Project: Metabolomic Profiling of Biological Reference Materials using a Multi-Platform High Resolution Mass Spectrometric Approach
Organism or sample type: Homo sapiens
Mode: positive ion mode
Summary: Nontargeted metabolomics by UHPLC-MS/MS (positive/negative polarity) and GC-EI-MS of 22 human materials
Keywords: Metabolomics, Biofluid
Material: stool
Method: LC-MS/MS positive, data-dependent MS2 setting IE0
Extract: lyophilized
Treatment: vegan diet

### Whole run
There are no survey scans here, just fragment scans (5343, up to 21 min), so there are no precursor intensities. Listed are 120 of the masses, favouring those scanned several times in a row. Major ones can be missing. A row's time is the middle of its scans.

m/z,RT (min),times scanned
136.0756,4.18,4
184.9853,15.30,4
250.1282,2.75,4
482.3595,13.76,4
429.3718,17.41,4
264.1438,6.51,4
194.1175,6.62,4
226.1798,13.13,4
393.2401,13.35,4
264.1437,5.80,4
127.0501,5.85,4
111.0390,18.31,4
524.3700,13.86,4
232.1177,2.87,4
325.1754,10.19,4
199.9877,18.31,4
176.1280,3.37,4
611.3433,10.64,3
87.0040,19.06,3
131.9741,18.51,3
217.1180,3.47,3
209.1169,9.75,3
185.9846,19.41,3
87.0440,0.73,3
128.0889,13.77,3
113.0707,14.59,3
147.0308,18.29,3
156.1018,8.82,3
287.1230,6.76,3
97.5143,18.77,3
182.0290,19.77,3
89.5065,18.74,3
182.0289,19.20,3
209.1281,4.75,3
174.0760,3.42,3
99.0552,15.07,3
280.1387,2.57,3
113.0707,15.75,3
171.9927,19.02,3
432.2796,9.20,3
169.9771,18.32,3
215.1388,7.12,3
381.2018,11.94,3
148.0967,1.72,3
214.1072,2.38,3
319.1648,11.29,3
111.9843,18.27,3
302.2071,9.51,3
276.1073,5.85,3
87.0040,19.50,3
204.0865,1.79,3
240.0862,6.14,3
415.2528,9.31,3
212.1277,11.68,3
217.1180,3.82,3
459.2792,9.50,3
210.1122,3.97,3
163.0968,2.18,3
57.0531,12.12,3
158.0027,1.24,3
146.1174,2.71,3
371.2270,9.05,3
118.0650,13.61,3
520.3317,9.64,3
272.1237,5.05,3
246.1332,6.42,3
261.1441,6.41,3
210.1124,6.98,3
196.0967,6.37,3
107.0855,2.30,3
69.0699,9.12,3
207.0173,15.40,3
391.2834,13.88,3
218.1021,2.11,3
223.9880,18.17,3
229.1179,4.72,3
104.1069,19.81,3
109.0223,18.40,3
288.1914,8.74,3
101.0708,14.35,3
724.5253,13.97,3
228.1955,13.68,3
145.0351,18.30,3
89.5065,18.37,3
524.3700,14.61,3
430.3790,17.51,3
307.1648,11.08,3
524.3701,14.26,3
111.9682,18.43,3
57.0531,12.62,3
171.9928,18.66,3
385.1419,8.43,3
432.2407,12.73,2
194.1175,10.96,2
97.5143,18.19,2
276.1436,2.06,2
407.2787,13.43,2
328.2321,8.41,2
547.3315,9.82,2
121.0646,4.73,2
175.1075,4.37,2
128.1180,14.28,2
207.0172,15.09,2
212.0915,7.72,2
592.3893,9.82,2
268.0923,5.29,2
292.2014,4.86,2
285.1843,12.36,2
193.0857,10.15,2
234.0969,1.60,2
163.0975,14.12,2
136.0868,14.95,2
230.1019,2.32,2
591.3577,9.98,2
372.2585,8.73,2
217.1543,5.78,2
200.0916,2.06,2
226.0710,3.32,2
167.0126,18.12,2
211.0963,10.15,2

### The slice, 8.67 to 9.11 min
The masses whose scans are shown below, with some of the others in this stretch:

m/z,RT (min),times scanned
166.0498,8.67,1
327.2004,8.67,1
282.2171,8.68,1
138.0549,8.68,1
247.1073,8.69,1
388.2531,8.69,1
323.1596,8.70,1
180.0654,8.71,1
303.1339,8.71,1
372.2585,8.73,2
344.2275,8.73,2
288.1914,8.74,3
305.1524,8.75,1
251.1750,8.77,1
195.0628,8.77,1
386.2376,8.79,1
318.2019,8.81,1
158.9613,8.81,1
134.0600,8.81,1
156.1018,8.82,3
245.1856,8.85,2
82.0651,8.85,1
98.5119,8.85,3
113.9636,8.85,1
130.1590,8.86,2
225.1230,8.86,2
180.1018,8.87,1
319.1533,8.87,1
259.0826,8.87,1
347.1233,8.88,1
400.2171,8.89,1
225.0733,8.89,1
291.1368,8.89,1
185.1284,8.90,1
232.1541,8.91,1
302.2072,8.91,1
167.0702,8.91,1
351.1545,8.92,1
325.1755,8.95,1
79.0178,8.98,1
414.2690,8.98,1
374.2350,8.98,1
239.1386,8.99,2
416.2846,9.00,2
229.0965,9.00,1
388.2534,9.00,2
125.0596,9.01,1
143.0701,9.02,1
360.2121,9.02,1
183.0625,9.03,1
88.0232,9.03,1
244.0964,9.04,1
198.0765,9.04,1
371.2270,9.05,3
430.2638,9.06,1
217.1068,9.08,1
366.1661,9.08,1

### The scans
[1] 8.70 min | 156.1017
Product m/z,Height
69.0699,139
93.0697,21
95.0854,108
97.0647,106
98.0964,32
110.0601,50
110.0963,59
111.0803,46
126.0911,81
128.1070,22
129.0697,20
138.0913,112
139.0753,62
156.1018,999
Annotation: Peaks explained: 139.0753 C8H11O2+, 138.0913 C8H12NO+, 126.0911 C7H12NO+, 97.0647 C6H9O+, 95.0854 C7H11+, 69.0699 C5H9+. Ion formula C8H14NO2+; adduct and structure open. Estimated probability 0.99.

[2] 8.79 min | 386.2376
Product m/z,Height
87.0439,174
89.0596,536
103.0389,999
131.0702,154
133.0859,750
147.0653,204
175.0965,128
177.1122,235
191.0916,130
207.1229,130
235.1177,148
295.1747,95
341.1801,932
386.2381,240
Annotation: Assigned product ions: 341.1801 C14H29O9+, 133.0859 C6H13O3+, 103.0389 C4H7O3+, 89.0596 C4H9O2+. C16H36NO9+; most likely C16H32O9 as [M+NH4]+. No structure assigned. Estimated probability 0.97.
Possible structures for C16H32O9 [M+NH4]+ (probability):
  CCOC(=O)COCCOCCOCCOCCOCCOCCO (14%)
  none of these (86%)

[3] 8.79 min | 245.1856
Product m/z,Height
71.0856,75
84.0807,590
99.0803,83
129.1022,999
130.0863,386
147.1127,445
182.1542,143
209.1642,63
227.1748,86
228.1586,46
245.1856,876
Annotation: [M+H]+ of C12H24N2O3; best candidate, uncertain: 6-amino-2-(hexanoylamino)hexanoic acid, CCCCCC(=O)NC(CCCCN)C(=O)O. Estimated probability 0.63. Likely class: Carboxylic acids and derivatives.
Possible structures for C12H24N2O3 [M+H]+ (probability):
  6-amino-2-(hexanoylamino)hexanoic acid, CCCCCC(=O)NC(CCCCN)C(=O)O (63%)
  2-amino-6-(hexanoylamino)hexanoic acid, CCCCCC(=O)NCCCCC(N)C(=O)O (5%)
  none of these (32%)

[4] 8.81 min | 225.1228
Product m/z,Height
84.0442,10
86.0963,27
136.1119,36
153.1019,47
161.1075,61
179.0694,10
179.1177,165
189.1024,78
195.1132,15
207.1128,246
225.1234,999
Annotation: Assigned ions: 207.1128 C11H15N2O2+, 189.1024 C11H13N2O+, 179.1177 C10H15N2O+. Ion formula C11H17N2O3+; adduct and structure open. Estimated probability 0.99.

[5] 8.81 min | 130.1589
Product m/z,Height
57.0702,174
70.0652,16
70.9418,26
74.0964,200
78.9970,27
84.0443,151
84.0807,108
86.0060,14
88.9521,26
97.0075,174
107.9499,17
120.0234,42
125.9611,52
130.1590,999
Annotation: Precursor loses C4H8 to 74.0964. Fragment formulas: 74.0964 C4H12N+, 57.0702 C4H9+. Best ion formula, uncertain: C8H20N+.

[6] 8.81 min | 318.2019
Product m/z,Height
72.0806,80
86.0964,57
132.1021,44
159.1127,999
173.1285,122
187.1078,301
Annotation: Peaks explained: 187.1078 C8H15N2O3+, 173.1285 C8H17N2O2+, 159.1127 C7H15N2O2+, 132.1021 C6H14NO2+, 86.0964 C5H12N+, 72.0806 C4H10N+. C14H28N3O5+; most likely C14H27N3O5 as [M+H]+. No structure assigned. Estimated probability 0.99. Likely class: Carboxylic acids and derivatives.
Possible structures for C14H27N3O5 [M+H]+ (probability):
  Ser-Val-Leu, CC(C)CC(NC(=O)C(NC(=O)C(N)CO)C(C)C)C(=O)O (25%)
  Ser-Val-Ile, CCC(C)C(NC(=O)C(NC(=O)C(N)CO)C(C)C)C(=O)O (12%)
  none of these (63%)

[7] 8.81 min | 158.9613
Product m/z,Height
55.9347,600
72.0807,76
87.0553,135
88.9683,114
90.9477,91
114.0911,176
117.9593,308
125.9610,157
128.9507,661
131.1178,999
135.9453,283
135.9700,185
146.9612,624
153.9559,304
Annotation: Likely salt cluster ion. Estimated probability 0.80.

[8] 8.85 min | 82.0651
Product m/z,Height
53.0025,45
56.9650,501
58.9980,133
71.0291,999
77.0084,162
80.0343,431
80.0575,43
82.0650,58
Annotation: Ion formula C5H8N+; adduct and structure open. Another ion of the same compound would help confirm this. Some main peaks are unassigned, so the spectrum may be mixed.

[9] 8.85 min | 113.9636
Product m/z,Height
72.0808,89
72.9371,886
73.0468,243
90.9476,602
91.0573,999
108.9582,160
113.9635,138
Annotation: Reads as iron adduct ion (FeC2H4NO+). Estimated probability 0.97.

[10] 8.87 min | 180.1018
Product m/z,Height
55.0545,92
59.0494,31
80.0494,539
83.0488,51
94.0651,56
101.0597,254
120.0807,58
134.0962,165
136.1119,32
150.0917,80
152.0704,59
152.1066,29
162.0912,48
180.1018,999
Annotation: Fragments: 152.0704 C8H10NO2+, 150.0917 C9H12NO+, 134.0962 C9H12N+, 101.0597 C5H9O2+, 80.0494 C5H6N+, 55.0545 C4H7+. Ion formula C10H14NO2+; adduct and structure open. Possibly formed in the source. Estimated probability 0.99.

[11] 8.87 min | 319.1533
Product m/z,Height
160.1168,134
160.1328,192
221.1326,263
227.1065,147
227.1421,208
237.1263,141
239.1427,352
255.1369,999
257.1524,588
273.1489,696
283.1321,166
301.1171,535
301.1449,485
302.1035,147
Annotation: Assigned ions: 273.1489 C17H21O3+, 255.1369 C17H19O2+, 239.1427 C17H19O+. Ion formula C18H23O5+; adduct and structure open. Estimated probability 0.99.

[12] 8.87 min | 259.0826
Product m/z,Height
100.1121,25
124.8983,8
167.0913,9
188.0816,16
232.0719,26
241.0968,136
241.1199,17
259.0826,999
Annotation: Precursor loses HCN to 232.0719. Best ion formula, uncertain: C11H16NO4S+. The selected precursor is its M+1 isotope peak.

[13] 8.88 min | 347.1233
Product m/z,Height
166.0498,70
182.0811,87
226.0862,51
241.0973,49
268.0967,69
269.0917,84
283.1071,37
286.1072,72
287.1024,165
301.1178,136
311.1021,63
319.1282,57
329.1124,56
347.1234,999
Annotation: Assigned product ions: 301.1178 C16H17N2O4+, 287.1024 C15H15N2O4+. C17H19N2O6+; most likely C17H18N2O6 as [M+H]+. No structure assigned. Estimated probability 0.81.

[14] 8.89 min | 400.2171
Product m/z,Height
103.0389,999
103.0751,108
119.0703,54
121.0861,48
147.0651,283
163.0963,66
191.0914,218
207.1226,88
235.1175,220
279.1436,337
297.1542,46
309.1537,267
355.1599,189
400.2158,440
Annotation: Assigned product ions: 279.1436 C12H23O7+, 103.0389 C4H7O3+. C16H34NO10+; most likely C16H30O10 as [M+NH4]+. No structure assigned. Estimated probability 0.91. Likely class: Carboxylic acids and derivatives.
Possible structures for C16H30O10 [M+NH4]+ (probability):
  COC(=O)CCOCCOCCOCCOCCOCCOCC(=O)O (14%)
  CCOC(=O)COCCOCCOCCOCCOCCOCC(=O)O (in silico) (11%)
  none of these (75%)

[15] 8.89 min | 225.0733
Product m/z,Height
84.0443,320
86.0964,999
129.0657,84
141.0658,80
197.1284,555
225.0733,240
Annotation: Fragments with one fitting formula: 129.0657 C5H9N2O2+, 84.0443 C4H6NO+. Commonly read as 84.0443 (glutamate or glutamine fragment), though other structures fit. No formula scored well. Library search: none.

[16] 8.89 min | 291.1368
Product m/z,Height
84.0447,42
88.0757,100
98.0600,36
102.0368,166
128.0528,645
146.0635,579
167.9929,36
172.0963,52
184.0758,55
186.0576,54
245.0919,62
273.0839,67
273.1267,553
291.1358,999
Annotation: Best ion formula, uncertain: C12H23N2O4S+. Another ion of the same compound would help confirm this. Estimated probability 0.53.

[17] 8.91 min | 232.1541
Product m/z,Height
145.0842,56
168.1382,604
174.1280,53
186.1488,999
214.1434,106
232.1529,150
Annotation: Assigned ions: 214.1434 C11H20NO3+, 186.1488 C10H20NO2+, 168.1382 C10H18NO+. Ion formula C11H22NO4+; adduct and structure open. Estimated probability 1.00. Likely class: Carboxylic acids and derivatives.

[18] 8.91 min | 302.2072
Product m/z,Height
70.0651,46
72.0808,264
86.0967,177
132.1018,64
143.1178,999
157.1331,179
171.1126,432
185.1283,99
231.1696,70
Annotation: Fragments: 171.1126 C8H15N2O2+, 143.1178 C7H15N2O+, 72.0808 C4H10N+. C14H28N3O4+; most likely C14H27N3O4 as [M+H]+. No structure assigned. Estimated probability 0.99.
Possible structures for C14H27N3O4 [M+H]+ (probability):
  Ala-Val-Ile, CCC(C)C(NC(=O)C(NC(=O)C(C)N)C(C)C)C(=O)O (18%)
  Ala-Val-Leu, CC(C)CC(NC(=O)C(NC(=O)C(C)N)C(C)C)C(=O)O (12%)
  none of these (70%)

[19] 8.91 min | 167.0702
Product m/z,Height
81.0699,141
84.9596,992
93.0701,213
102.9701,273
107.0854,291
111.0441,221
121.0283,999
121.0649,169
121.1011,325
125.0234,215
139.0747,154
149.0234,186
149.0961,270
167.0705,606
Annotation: Fragment formulas: 125.0234 C6H5O3+, 121.0283 C7H5O2+, 111.0441 C6H7O2+. Ion formula C9H11O3+; adduct and structure open. Estimated probability 1.00.

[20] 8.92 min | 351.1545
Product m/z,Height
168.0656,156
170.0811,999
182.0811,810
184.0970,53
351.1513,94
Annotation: Best ion formula, uncertain: C17H23N2O6+. This scan alone may not settle the call. Estimated probability 0.76.

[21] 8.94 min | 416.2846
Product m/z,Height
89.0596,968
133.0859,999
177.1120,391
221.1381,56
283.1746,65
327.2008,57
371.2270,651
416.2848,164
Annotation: Precursor loses C2H7N to 371.2270. C18H42NO9+; most likely C18H38O9 as [M+NH4]+. No structure assigned. Estimated probability 0.84. Likely class: Organooxygen compounds.
Possible structures for C18H38O9 [M+NH4]+ (probability):
  3,6,9,12,15,18,21,24-octaoxahexacosan-1-ol, CCOCCOCCOCCOCCOCCOCCOCCOCCO (41%)
  none of these (59%)

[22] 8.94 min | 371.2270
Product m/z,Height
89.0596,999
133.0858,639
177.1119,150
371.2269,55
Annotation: Ion formula C16H35O9+; adduct and structure open. Estimated probability 0.99. Likely class: Organooxygen compounds.

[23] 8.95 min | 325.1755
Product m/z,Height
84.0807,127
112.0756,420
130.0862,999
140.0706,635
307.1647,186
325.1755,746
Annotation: Assigned ions: 140.0706 C7H10NO2+, 130.0862 C6H12NO2+, 112.0756 C6H10NO+. Best ion formula, uncertain: C16H25N2O5+. Estimated probability 0.63.

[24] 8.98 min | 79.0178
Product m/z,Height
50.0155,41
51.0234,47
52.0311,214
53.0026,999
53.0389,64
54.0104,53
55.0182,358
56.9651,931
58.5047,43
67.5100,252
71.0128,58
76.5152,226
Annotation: Ion formula C5H3O+; adduct and structure open. Another ion of the same compound would help confirm this.

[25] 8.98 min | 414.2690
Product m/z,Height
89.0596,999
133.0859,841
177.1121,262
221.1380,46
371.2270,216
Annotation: Fragment formulas: 133.0859 C6H13O3+, 89.0596 C4H9O2+. Ion formula C18H40NO9+; adduct and structure open. Estimated probability 0.99. Likely class: Organooxygen compounds.
Possible structures (probability):
  C=COCCOCCOCCOCCOCCOCCOCCOCCO as [M+NH4]+ (45%)
  NCCOCCOCCOCCOCCOCCOCCOCCOCCO as [M+H]+ (21%)
  CCCC(=O)OCCOCCOCCOCCOCCOCCOCCO as [M+NH4]+ (4%)
  none of these (30%)

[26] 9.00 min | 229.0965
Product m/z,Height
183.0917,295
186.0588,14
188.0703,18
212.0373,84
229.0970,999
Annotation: Peaks explained: 188.0703 C11H10NO2+, 183.0917 C12H11N2+. C13H13N2O2+; most likely C13H12N2O2 as [M+H]+. No structure assigned. Estimated probability 0.71.
Possible structures for C13H12N2O2 [M+H]+ (probability):
  CC1=NC(C(=O)O)Cc2c1[nH]c1ccccc21 (40%)
  CC1=NCC(C(=O)O)c2c1[nH]c1ccccc21 (7%)
  2-[1-(2-cyanoethyl)indol-3-yl]acetic acid, N#CCCn1cc(CC(=O)O)c2ccccc21 (4%)
  none of these (49%)

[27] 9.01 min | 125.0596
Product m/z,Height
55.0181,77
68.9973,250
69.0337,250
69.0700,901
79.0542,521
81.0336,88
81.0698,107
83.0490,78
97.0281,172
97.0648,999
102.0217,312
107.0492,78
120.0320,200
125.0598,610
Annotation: Assigned ions: 97.0648 C6H9O+, 97.0281 C5H5O2+, 79.0542 C6H7+, 69.0700 C5H9+, 69.0337 C4H5O+, 68.9973 C3HO2+. Ion formula C7H9O2+; adduct and structure open. Estimated probability 1.00.

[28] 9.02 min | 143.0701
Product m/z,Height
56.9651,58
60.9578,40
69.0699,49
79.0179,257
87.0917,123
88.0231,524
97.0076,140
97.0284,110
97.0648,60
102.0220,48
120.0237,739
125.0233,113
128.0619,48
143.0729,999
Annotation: Precursor loses C2H6O to 97.0284. Fragments with one fitting formula: 97.0648 C6H9O+, 97.0284 C5H5O2+, 69.0699 C5H9+. No formula scored well. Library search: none.

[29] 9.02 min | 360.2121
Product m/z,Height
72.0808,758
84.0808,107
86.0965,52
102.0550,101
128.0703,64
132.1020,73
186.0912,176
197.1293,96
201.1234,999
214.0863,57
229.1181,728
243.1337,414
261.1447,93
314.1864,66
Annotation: Best ion formula, uncertain: C16H30N3O6+. This scan alone may not settle the call. Estimated probability 0.70.

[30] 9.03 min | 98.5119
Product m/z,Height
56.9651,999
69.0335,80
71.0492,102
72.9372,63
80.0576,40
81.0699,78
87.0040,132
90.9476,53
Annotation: No formula scored well. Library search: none.

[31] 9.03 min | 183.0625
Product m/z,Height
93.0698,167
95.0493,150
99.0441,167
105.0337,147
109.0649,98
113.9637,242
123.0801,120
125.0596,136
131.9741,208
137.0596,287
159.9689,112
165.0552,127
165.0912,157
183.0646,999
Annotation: Fragments with one fitting formula: 99.0441 C5H7O2+. No formula scored well. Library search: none.

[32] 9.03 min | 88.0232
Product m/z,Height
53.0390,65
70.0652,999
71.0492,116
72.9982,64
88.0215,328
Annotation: No formula scored well. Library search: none.

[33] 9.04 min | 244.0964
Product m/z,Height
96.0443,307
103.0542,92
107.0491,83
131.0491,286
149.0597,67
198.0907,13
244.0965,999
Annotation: Ion formula C14H14NO3+; adduct and structure open. Estimated probability 0.94. Likely class: Phenylpropanoic acids.

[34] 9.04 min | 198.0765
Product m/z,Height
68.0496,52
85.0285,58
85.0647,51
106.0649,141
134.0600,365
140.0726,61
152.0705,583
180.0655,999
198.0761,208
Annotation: Fragment formulas: 180.0655 C9H10NO3+, 152.0705 C8H10NO2+. C9H12NO4+; most likely C9H11NO4 as [M+H]+. No structure assigned. Estimated probability 0.86.
Possible structures for C9H11NO4 [M+H]+ (probability):
  2-pyrrol-1-ylpentanedioic acid, O=C(O)CCC(C(=O)O)n1cccc1 (26%)
  none of these (74%)

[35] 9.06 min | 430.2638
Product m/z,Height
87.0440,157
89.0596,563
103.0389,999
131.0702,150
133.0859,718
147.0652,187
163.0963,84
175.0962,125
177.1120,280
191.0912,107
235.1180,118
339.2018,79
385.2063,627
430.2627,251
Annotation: C18H40NO10+; most likely C18H36O10 as [M+NH4]+. No structure assigned. Estimated probability 0.94.
Possible structures for C18H36O10 [M+NH4]+ (probability):
  CCOC(=O)COCCOCCOCCOCCOCCOCCOCCO (35%)
  COC(=O)CCOCCOCCOCCOCCOCCOCCOCCO (13%)
  none of these (52%)

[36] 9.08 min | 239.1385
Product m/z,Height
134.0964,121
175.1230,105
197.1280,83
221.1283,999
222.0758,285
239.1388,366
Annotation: Ion formula C12H19N2O3+; adduct and structure open. Estimated probability 0.99.

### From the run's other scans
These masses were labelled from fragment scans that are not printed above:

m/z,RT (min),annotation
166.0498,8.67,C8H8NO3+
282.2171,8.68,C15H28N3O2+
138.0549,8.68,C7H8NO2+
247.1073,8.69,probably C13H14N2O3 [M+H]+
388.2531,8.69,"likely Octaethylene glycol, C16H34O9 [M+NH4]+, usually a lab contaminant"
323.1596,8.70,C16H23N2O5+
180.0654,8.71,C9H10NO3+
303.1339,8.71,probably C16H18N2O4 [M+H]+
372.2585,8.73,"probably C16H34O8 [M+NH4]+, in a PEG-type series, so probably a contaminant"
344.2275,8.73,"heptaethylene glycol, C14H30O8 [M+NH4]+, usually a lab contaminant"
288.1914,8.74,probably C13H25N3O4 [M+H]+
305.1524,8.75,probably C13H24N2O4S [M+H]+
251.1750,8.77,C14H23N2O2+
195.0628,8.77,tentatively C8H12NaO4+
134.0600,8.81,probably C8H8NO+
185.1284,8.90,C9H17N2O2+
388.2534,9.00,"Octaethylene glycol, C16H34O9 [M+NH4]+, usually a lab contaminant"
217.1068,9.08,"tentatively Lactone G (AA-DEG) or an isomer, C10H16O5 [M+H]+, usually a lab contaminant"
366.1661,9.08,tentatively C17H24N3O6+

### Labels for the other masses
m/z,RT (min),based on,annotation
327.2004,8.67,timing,"probably [M+H]+ of the molecule that gives 344.2275 (heptaethylene glycol), usually a lab contaminant"
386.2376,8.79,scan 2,"probably C16H32O9 [M+NH4]+, in a PEG-type series, so probably a contaminant"
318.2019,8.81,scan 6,probably C14H27N3O5 [M+H]+
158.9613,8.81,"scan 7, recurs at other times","probably a salt cluster ion (perhaps background, or a peak's tail)"
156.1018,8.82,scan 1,C8H14NO2+
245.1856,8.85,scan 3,"tentatively 6-amino-2-(hexanoylamino)hexanoic acid, C12H24N2O3 [M+H]+"
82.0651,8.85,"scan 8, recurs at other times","probably C5H8N+ (the spectrum may be mixed) (perhaps background, or a peak's tail)"
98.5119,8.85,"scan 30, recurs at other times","unknown (perhaps background, or a peak's tail)"
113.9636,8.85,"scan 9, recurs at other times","probably an iron adduct ion (perhaps background, or a peak's tail)"
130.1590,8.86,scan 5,tentatively C8H20N+
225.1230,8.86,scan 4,C11H17N2O3+
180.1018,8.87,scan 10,C10H14NO2+
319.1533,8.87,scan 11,C18H23O5+
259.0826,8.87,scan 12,perhaps an isotope peak of C11H16NO4S+
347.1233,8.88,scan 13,probably C17H18N2O6 [M+H]+
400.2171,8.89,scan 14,probably C16H30O10 [M+NH4]+
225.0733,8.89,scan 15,unknown
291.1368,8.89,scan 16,tentatively C12H23N2O4S+
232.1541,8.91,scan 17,C11H22NO4+
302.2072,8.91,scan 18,probably C14H27N3O4 [M+H]+
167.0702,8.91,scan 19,C9H11O3+
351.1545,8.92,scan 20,tentatively C17H23N2O6+
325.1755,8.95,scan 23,tentatively C16H25N2O5+
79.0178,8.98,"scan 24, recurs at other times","probably C5H3O+ (perhaps background, or a peak's tail)"
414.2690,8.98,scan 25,C18H40NO9+
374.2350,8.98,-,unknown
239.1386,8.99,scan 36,C12H19N2O3+
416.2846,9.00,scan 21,"probably C18H38O9 [M+NH4]+, in a PEG-type series, so probably a contaminant"
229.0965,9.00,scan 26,probably C13H12N2O2 [M+H]+
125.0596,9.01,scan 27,C7H9O2+
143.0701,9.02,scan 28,unknown
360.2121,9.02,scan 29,tentatively C16H30N3O6+
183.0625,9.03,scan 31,unknown
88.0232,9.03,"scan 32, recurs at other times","unknown (perhaps background, or a peak's tail)"
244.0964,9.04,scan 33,C14H14NO3+
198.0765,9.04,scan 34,probably C9H11NO4 [M+H]+
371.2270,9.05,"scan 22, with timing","probably [M+H]+ of the molecule that gives 388.2534 (Octaethylene glycol), usually a lab contaminant"
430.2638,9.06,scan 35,"probably C18H36O10 [M+NH4]+, in a PEG-type series, so probably a contaminant"

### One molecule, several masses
- At 8.73 min, 2 masses probably come from one molecule, heptaethylene glycol (C14H30O8), usually a lab contaminant: 344.2275 [M+NH4]+ and 327.2004 [M+H]+.
- At 9.00 min, 2 masses probably come from one molecule, Octaethylene glycol (C16H34O9), usually a lab contaminant: 388.2534 [M+NH4]+ and 371.2270 [M+H]+.